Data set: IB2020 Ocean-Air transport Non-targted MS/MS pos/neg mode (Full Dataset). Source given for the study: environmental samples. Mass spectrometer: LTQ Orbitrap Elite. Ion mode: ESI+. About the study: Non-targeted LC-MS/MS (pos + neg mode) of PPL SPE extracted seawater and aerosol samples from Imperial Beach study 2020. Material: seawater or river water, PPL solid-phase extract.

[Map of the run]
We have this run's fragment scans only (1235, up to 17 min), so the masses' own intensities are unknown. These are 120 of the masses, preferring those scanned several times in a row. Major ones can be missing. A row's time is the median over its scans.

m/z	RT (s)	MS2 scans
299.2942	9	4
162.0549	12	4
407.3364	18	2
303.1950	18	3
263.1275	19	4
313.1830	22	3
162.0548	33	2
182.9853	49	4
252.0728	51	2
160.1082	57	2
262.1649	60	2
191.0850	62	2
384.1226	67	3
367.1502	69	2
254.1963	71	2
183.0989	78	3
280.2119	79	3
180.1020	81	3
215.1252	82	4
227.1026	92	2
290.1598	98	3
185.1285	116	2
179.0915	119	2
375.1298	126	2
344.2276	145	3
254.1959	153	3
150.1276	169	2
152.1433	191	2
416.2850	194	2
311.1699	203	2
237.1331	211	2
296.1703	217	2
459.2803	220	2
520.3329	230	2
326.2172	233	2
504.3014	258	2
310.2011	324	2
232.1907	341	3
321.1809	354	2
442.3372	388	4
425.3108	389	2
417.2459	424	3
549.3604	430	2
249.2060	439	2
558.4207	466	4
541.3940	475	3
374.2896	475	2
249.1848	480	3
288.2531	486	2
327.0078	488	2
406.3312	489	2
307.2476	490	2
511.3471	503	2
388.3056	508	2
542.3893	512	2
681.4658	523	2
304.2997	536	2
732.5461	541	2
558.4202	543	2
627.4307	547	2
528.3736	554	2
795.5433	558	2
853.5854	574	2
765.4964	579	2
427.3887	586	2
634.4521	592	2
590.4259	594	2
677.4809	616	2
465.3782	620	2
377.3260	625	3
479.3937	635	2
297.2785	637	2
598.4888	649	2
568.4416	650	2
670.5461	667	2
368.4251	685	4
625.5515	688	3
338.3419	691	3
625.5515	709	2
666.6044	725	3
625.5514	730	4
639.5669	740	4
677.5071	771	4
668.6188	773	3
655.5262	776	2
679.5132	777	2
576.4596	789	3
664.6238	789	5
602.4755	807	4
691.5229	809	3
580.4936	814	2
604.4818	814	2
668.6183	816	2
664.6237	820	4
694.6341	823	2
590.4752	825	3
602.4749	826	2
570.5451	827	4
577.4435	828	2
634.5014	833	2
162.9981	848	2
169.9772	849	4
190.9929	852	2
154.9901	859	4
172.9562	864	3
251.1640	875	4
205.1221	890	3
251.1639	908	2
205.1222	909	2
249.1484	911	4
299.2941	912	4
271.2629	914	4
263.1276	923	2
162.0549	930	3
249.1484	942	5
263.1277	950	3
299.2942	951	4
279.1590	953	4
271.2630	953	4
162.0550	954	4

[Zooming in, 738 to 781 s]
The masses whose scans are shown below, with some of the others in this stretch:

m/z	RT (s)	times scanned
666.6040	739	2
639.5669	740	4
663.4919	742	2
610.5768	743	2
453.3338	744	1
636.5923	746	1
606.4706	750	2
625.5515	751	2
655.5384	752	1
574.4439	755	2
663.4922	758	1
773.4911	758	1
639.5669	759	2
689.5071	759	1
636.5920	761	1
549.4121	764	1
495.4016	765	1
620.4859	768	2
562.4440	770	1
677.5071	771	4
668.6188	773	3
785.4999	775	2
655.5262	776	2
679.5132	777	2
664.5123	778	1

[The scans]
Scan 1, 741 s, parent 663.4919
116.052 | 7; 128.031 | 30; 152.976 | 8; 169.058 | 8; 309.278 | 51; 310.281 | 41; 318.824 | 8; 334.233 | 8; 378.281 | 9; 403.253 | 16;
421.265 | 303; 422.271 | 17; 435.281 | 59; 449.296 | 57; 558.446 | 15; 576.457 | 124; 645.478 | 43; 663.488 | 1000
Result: Tentatively Topostin D (D640), CCCCCCCCCCCCCC(CC(=O)NCC(=O)NC(CO)C(=O)O)OC(=O)CCCCCCCCCCCC(C)C or a related isomer (C36H68N2O7, [M+Na]+). Likely class: Carboxylic acids and derivatives.
Peak formulas, by exact mass:
128.031 = C3H7NNaO3+
309.278 = C20H37O2+
421.265 = C21H38N2NaO5+
435.281 = C22H40N2NaO5+
449.296 = C23H42N2NaO5+
558.446 = C33H61NNaO4+ (C3H7NO3 lost)
576.457 = C33H63NNaO5+ (C3H5NO2 lost)
645.478 = C36H66N2NaO6+ (H2O lost)
663.488 = precursor

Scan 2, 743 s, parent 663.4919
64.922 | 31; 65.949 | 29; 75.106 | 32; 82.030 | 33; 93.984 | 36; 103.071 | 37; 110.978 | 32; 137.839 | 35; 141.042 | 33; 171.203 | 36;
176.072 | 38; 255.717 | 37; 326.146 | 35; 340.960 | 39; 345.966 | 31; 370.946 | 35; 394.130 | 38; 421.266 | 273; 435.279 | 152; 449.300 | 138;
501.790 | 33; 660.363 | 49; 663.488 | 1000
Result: Composition C36H68N2NaO7+; not identified further. A better scan would help confirm this.

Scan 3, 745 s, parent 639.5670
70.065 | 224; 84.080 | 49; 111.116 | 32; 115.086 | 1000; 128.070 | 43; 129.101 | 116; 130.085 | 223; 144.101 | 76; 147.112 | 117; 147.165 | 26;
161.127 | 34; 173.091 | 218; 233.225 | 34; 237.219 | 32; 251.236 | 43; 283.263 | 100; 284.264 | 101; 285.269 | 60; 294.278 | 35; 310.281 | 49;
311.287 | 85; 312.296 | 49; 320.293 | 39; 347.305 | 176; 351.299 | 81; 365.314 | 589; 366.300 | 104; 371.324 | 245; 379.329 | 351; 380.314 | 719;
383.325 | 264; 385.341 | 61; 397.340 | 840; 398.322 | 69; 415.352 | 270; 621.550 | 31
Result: Tentatively 5-amino-2-(7-icosanoyloxytridecanoylamino)pentanoic acid, CCCCCCCCCCCCCCCCCCCC(=O)OC(CCCCCC)CCCCCC(=O)NC(CCCN)C(=O)O or a related isomer (C38H74N2O5, [M+H]+). Likely class: Carboxylic acids and derivatives.
Peak formulas, by exact mass:
70.065 = C4H8N+
84.080 = C5H10N+
115.086 = C5H11N2O+
128.070 = C6H10NO2+
129.101 = C6H13N2O+
130.085 = C6H12NO2+
144.101 = C7H14NO2+
147.112 = C6H15N2O2+
173.091 = C7H13N2O3+
251.236 = C17H31O+
347.305 = C22H39N2O+
351.299 = C21H39N2O2+
365.314 = C22H41N2O2+
379.329 = C23H43N2O2+
380.314 = C23H42NO3+
383.325 = C22H43N2O3+
385.341 = C22H45N2O3+
397.340 = C23H45N2O3+
415.352 = C23H47N2O4+

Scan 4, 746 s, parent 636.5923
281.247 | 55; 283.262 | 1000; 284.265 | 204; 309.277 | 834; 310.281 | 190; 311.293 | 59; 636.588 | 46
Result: Ion C40H78NO4+, likely [M]+ of C40H78NO4; structure open. Likely class: Fatty Acyls.
Peak formulas, by exact mass:
281.247 = C18H33O2+
283.262 = C18H35O2+
309.277 = C20H37O2+
311.293 = C20H39O2+
636.588 = precursor
Ranked candidates for C40H78NO4 [M]+:
CCCCCCCCC=CCCCCCCCC(=O)OCC[N+](C)(C)CCOC(=O)CCCCCCCCCCCCCCC (in silico) 21%
none of these 79%

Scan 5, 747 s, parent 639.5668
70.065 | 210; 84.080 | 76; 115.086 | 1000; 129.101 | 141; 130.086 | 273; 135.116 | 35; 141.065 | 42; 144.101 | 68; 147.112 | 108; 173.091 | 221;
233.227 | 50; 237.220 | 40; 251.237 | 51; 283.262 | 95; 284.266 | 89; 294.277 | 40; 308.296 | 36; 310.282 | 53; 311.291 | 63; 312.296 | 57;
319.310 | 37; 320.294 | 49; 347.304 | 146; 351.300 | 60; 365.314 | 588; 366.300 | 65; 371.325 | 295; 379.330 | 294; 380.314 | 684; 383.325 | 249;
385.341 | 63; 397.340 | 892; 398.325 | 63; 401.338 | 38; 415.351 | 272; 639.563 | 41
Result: Tentatively 5-amino-2-(7-icosanoyloxytridecanoylamino)pentanoic acid, CCCCCCCCCCCCCCCCCCCC(=O)OC(CCCCCC)CCCCCC(=O)NC(CCCN)C(=O)O or a related isomer (C38H74N2O5, [M+H]+). Likely class: Carboxylic acids and derivatives.
Peak formulas, by exact mass:
70.065 = C4H8N+
84.080 = C5H10N+
115.086 = C5H11N2O+
129.101 = C6H13N2O+
130.086 = C6H12NO2+
141.065 = C6H9N2O2+
144.101 = C7H14NO2+
147.112 = C6H15N2O2+
173.091 = C7H13N2O3+
237.220 = C16H29O+
283.262 = C18H35O2+
294.277 = C19H36NO+
347.304 = C22H39N2O+
351.300 = C21H39N2O2+
365.314 = C22H41N2O2+
371.325 = C21H43N2O3+
379.330 = C23H43N2O2+
380.314 = C23H42NO3+
383.325 = C22H43N2O3+
385.341 = C22H45N2O3+
397.340 = C23H45N2O3+
398.325 = C23H44NO4+
415.351 = C23H47N2O4+
639.563 = precursor

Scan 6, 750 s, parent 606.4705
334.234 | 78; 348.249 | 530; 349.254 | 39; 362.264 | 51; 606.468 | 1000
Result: Best ion formula, uncertain: C34H65NNaO6+.
Peak formulas, by exact mass:
334.234 = C18H33NNaO3+
348.249 = C19H35NNaO3+
362.264 = C20H37NNaO3+
606.468 = precursor

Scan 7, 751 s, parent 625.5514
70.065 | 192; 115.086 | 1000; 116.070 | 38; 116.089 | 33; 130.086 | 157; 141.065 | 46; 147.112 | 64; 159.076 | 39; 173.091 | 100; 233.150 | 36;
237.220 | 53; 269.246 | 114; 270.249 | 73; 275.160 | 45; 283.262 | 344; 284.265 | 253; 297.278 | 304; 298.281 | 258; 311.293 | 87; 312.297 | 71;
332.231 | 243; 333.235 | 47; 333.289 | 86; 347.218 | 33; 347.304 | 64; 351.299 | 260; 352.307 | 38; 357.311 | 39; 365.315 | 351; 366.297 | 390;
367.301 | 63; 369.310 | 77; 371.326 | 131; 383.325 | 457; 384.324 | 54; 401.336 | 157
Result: Ion C37H73N2O5+, likely [M+H]+ of C37H72N2O5; structure open. Likely class: Carboxylic acids and derivatives.
Peak formulas, by exact mass:
70.065 = C4H8N+
115.086 = C5H11N2O+
130.086 = C6H12NO2+
141.065 = C6H9N2O2+
147.112 = C6H15N2O2+
173.091 = C7H13N2O3+
237.220 = C16H29O+
269.246 = C17H33O2+
283.262 = C18H35O2+
297.278 = C19H37O2+
311.293 = C20H39O2+
333.289 = C21H37N2O+
351.299 = C21H39N2O2+
365.315 = C22H41N2O2+
366.297 = C22H40NO3+
369.310 = C21H41N2O3+
371.326 = C21H43N2O3+
383.325 = C22H43N2O3+
401.336 = C22H45N2O4+
Ranked candidates for C37H72N2O5 [M+H]+:
Ornithine-containing lipid, CC(C)CCCCCCCCCCCC(=O)OC(CCCCCCCCCCCC(C)C)CC(=O)NC(CCCN)C(=O)O 7%
CCCCCCCCCCCCCCCC(=O)OC(CCCCCCCC)CCCCCCC(=O)NC(CCCN)C(=O)O 4%
none of these 89%

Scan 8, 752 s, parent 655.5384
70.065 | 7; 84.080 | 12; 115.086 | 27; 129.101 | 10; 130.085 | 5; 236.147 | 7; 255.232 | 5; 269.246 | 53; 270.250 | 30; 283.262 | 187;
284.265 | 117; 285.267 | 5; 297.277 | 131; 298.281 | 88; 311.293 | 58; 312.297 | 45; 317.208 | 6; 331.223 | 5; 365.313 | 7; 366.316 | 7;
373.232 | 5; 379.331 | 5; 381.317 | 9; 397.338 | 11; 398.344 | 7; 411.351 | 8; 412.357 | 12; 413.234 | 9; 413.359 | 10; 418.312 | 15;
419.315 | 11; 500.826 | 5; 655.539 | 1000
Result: Low-mass fragments fit 129.101 C6H13N2O+, 115.086 C5H11N2O+, 84.080 C5H10N+. No formula scored well. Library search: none.

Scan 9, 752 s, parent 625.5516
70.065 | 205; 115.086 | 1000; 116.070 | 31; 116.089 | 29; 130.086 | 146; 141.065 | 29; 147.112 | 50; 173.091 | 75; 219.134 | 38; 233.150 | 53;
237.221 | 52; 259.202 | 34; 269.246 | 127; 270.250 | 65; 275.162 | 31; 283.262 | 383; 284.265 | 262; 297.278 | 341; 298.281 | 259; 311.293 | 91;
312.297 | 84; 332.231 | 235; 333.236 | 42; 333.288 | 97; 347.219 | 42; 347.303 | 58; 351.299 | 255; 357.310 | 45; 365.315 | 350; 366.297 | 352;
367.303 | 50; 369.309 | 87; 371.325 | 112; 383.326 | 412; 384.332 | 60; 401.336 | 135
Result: Ion C37H73N2O5+, likely [M+H]+ of C37H72N2O5; structure open. Likely class: Carboxylic acids and derivatives.
Peak formulas, by exact mass:
70.065 = C4H8N+
115.086 = C5H11N2O+
130.086 = C6H12NO2+
147.112 = C6H15N2O2+
173.091 = C7H13N2O3+
237.221 = C16H29O+
269.246 = C17H33O2+
283.262 = C18H35O2+
297.278 = C19H37O2+
311.293 = C20H39O2+
333.288 = C21H37N2O+
351.299 = C21H39N2O2+
357.310 = C20H41N2O3+
365.315 = C22H41N2O2+
366.297 = C22H40NO3+
369.309 = C21H41N2O3+
371.325 = C21H43N2O3+
383.326 = C22H43N2O3+
401.336 = C22H45N2O4+
Ranked candidates for C37H72N2O5 [M+H]+:
Ornithine-containing lipid, CC(C)CCCCCCCCCCCC(=O)OC(CCCCCCCCCCCC(C)C)CC(=O)NC(CCCN)C(=O)O 7%
CCCCCCCCCCCCCCCC(=O)OC(CCCCCCCC)CCCCCCC(=O)NC(CCCN)C(=O)O 4%
none of these 89%

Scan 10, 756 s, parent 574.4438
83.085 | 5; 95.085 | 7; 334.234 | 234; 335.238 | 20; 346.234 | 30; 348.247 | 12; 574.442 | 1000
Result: Ion C33H61NNaO5+, likely [M+Na]+ of C33H61NO5; structure open. Likely class: Carboxylic acids and derivatives.
Peak formulas, by exact mass:
334.234 = C18H33NNaO3+
346.234 = C19H33NNaO3+
574.442 = precursor
Ranked candidates for C33H61NO5 [M+Na]+:
CC(C)CCCCCCCC=CCCC(=O)OC(CCCCCCCCCCC(C)C)CC(=O)NCC(=O)O 24%
2-[8-[(Z)-pentadec-9-enoyl]oxyhexadecanoylamino]acetic acid, CCCCCC=CCCCCCCCC(=O)OC(CCCCCCCC)CCCCCCC(=O)NCC(=O)O 13%
none of these 63%

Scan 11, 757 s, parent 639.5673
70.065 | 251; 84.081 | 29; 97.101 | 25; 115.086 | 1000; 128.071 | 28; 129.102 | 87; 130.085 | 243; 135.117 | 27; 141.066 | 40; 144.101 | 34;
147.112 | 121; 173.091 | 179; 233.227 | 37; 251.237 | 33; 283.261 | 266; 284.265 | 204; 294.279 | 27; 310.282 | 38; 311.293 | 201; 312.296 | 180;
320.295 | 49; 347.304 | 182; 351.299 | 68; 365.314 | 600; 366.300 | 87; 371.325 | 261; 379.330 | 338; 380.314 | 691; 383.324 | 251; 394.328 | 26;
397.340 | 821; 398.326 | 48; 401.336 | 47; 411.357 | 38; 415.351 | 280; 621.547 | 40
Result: Tentatively 5-amino-2-(7-icosanoyloxytridecanoylamino)pentanoic acid, CCCCCCCCCCCCCCCCCCCC(=O)OC(CCCCCC)CCCCCC(=O)NC(CCCN)C(=O)O or a related isomer (C38H74N2O5, [M+H]+). Likely class: Carboxylic acids and derivatives.
Peak formulas, by exact mass:
70.065 = C4H8N+
115.086 = C5H11N2O+
129.102 = C6H13N2O+
130.085 = C6H12NO2+
147.112 = C6H15N2O2+
173.091 = C7H13N2O3+
283.261 = C18H35O2+
311.293 = C20H39O2+
347.304 = C22H39N2O+
351.299 = C21H39N2O2+
365.314 = C22H41N2O2+
371.325 = C21H43N2O3+
379.330 = C23H43N2O2+
380.314 = C23H42NO3+
383.324 = C22H43N2O3+
397.340 = C23H45N2O3+
415.351 = C23H47N2O4+

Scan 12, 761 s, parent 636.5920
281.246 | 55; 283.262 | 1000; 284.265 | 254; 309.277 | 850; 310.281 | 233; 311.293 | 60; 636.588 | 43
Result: Ion C40H78NO4+, likely [M]+ of C40H78NO4; structure open. Likely class: Fatty Acyls.
Peak formulas, by exact mass:
281.246 = C18H33O2+
283.262 = C18H35O2+
309.277 = C20H37O2+
311.293 = C20H39O2+
636.588 = precursor
Ranked candidates for C40H78NO4 [M]+:
CCCCCCCCC=CCCCCCCCC(=O)OCC[N+](C)(C)CCOC(=O)CCCCCCCCCCCCCCC (in silico) 21%
none of these 79%

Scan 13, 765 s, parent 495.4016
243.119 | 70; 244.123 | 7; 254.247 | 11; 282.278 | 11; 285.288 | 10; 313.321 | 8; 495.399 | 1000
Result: No formula scored well. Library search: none.

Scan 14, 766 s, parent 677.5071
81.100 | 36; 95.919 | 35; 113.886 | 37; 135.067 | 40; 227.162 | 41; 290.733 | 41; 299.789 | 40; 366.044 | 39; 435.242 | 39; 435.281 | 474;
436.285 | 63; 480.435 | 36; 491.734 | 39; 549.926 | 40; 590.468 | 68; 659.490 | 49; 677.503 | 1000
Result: Best ion formula, uncertain: C37H70N2NaO7+.
Peak formulas, by exact mass:
435.281 = C22H40N2NaO5+
480.435 = C28H59NNaO3+ (C9H11NO4 lost)
677.503 = precursor
Ranked candidates for C37H70N2O7 [M+Na]+:
CC(C)CCCCCCCCCCCC(=O)OC(CCCCCCCCCCCC(C)C)CC(=O)NCC(=O)NC(CO)C(=O)O 36%
none of these 64%

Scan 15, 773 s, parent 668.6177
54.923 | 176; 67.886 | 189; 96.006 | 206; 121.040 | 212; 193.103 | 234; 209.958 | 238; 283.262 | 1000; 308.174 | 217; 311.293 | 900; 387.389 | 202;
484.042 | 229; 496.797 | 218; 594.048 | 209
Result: Composition C41H82NO5+; not identified further. A better scan would help confirm this.

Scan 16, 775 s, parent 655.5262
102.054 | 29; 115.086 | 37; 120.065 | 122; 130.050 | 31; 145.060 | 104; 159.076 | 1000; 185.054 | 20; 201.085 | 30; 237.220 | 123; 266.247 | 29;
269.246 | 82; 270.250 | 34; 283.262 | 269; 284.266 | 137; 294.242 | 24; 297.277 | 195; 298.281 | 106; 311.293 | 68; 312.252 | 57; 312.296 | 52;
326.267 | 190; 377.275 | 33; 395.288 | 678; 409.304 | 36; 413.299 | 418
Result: Tentatively CC(C)CCCCCCCCCCCC(=O)OC(CCCCCCCCCCCC(C)C)CC(=O)NCC(=O)NC(CO)C(=O)O or a related isomer (C37H70N2O7, [M+H]+). Likely class: Carboxylic acids and derivatives.
Peak formulas, by exact mass:
120.065 = C4H10NO3+
145.060 = C5H9N2O3+
159.076 = C6H11N2O3+
237.220 = C16H29O+
269.246 = C17H33O2+
283.262 = C18H35O2+
297.277 = C19H37O2+
311.293 = C20H39O2+
312.252 = C18H34NO3+
326.267 = C19H36NO3+
395.288 = C22H39N2O4+
413.299 = C22H41N2O5+

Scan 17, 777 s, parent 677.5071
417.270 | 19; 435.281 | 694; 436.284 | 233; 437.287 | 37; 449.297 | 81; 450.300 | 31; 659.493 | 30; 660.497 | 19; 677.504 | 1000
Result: Elutes with scan 16, and together they fit one molecule, C37H70N2O7, as [M+H]+ there and [M+Na]+ here. Tentatively CC(C)CCCCCCCCCCCC(=O)OC(CCCCCCCCCCCC(C)C)CC(=O)NCC(=O)NC(CO)C(=O)O or a related isomer (C37H70N2O7, [M+Na]+).
Peak formulas, by exact mass:
435.281 = C22H40N2NaO5+
449.297 = C23H42N2NaO5+
659.493 = C37H68N2NaO6+ (H2O lost)
677.504 = precursor
Ranked candidates for C37H70N2O7 [M+Na]+:
CC(C)CCCCCCCCCCCC(=O)OC(CCCCCCCCCCCC(C)C)CC(=O)NCC(=O)NC(CO)C(=O)O 35%
NAGlySer 15:0/17:0, CCCCCCCCCCCCCCC(=O)OC(CCCCCCCC)CCCCCCCC(=O)NCC(=O)NC(CO)C(=O)O 6%
none of these 59%

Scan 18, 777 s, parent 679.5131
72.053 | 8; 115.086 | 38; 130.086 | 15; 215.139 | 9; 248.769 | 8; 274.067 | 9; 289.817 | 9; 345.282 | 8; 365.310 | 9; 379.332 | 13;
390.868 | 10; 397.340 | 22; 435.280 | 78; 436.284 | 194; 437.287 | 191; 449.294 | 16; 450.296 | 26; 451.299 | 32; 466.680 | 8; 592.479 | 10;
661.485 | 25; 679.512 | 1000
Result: Low-mass fragments fit 130.086 C6H12NO2+, 115.086 C5H11N2O+. No formula scored well. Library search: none.

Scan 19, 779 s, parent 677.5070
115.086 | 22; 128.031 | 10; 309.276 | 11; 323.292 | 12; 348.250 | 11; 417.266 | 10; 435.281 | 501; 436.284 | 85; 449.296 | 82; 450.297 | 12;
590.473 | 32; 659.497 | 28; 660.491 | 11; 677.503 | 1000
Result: Comes out with scan 16, and together they fit one molecule, C37H70N2O7, as [M+H]+ there and [M+Na]+ here. Tentatively CC(C)CCCCCCCCCCCC(=O)OC(CCCCCCCCCCCC(C)C)CC(=O)NCC(=O)NC(CO)C(=O)O or a related isomer (C37H70N2O7, [M+Na]+).
Peak formulas, by exact mass:
115.086 = C5H11N2O+
435.281 = C22H40N2NaO5+
449.296 = C23H42N2NaO5+
677.503 = precursor
Ranked candidates for C37H70N2O7 [M+Na]+:
CC(C)CCCCCCCCCCCC(=O)OC(CCCCCCCCCCCC(C)C)CC(=O)NCC(=O)NC(CO)C(=O)O 35%
NAGlySer 15:0/17:0, CCCCCCCCCCCCCCC(=O)OC(CCCCCCCC)CCCCCCCC(=O)NCC(=O)NC(CO)C(=O)O 6%
none of these 59%

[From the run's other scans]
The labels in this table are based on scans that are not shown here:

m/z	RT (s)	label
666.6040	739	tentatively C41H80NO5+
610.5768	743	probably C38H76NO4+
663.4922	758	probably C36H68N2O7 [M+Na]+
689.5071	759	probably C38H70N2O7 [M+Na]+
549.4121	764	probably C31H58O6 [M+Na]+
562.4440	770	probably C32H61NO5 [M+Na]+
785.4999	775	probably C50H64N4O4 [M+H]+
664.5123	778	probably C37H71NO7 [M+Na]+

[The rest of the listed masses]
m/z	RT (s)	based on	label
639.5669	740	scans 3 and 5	tentatively 5-amino-2-(7-icosanoyloxytridecanoylamino)pentanoic acid or an isomer, C38H74N2O5 [M+H]+
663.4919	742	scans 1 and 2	tentatively Topostin D (D640) or an isomer, C36H68N2O7 [M+Na]+
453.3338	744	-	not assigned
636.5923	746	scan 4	probably C40H78NO4 [M]+
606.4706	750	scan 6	tentatively C34H65NNaO6+
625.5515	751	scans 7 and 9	probably C37H72N2O5 [M+H]+
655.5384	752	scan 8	not assigned
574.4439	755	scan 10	probably C33H61NO5 [M+Na]+
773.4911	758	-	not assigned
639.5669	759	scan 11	tentatively 5-amino-2-(7-icosanoyloxytridecanoylamino)pentanoic acid or an isomer, C38H74N2O5 [M+H]+
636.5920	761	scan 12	probably C40H78NO4 [M]+
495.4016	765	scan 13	not assigned
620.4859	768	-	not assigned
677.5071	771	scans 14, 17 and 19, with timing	probably [M+Na]+ of the molecule that gives 655.5262 (C37H70N2O7)
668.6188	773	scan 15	probably C41H82NO5+
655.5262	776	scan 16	tentatively CC(C)CCCCCCCCCCCC(=O)OC(CCCCCCCCCCCC(C)C)CC(=O)NCC(=O)NC(CO)C(=O)O or an isomer, C37H70N2O7 [M+H]+
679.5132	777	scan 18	not assigned

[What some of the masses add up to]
- At 776 s, 2 masses probably come from one molecule, tentatively CC(C)CCCCCCCCCCCC(=O)OC(CCCCCCCCCCCC(C)C)CC(=O)NCC(=O)NC(CO)C(=O)O or an isomer (C37H70N2O7): 655.5262 [M+H]+ and 677.5071 [M+Na]+.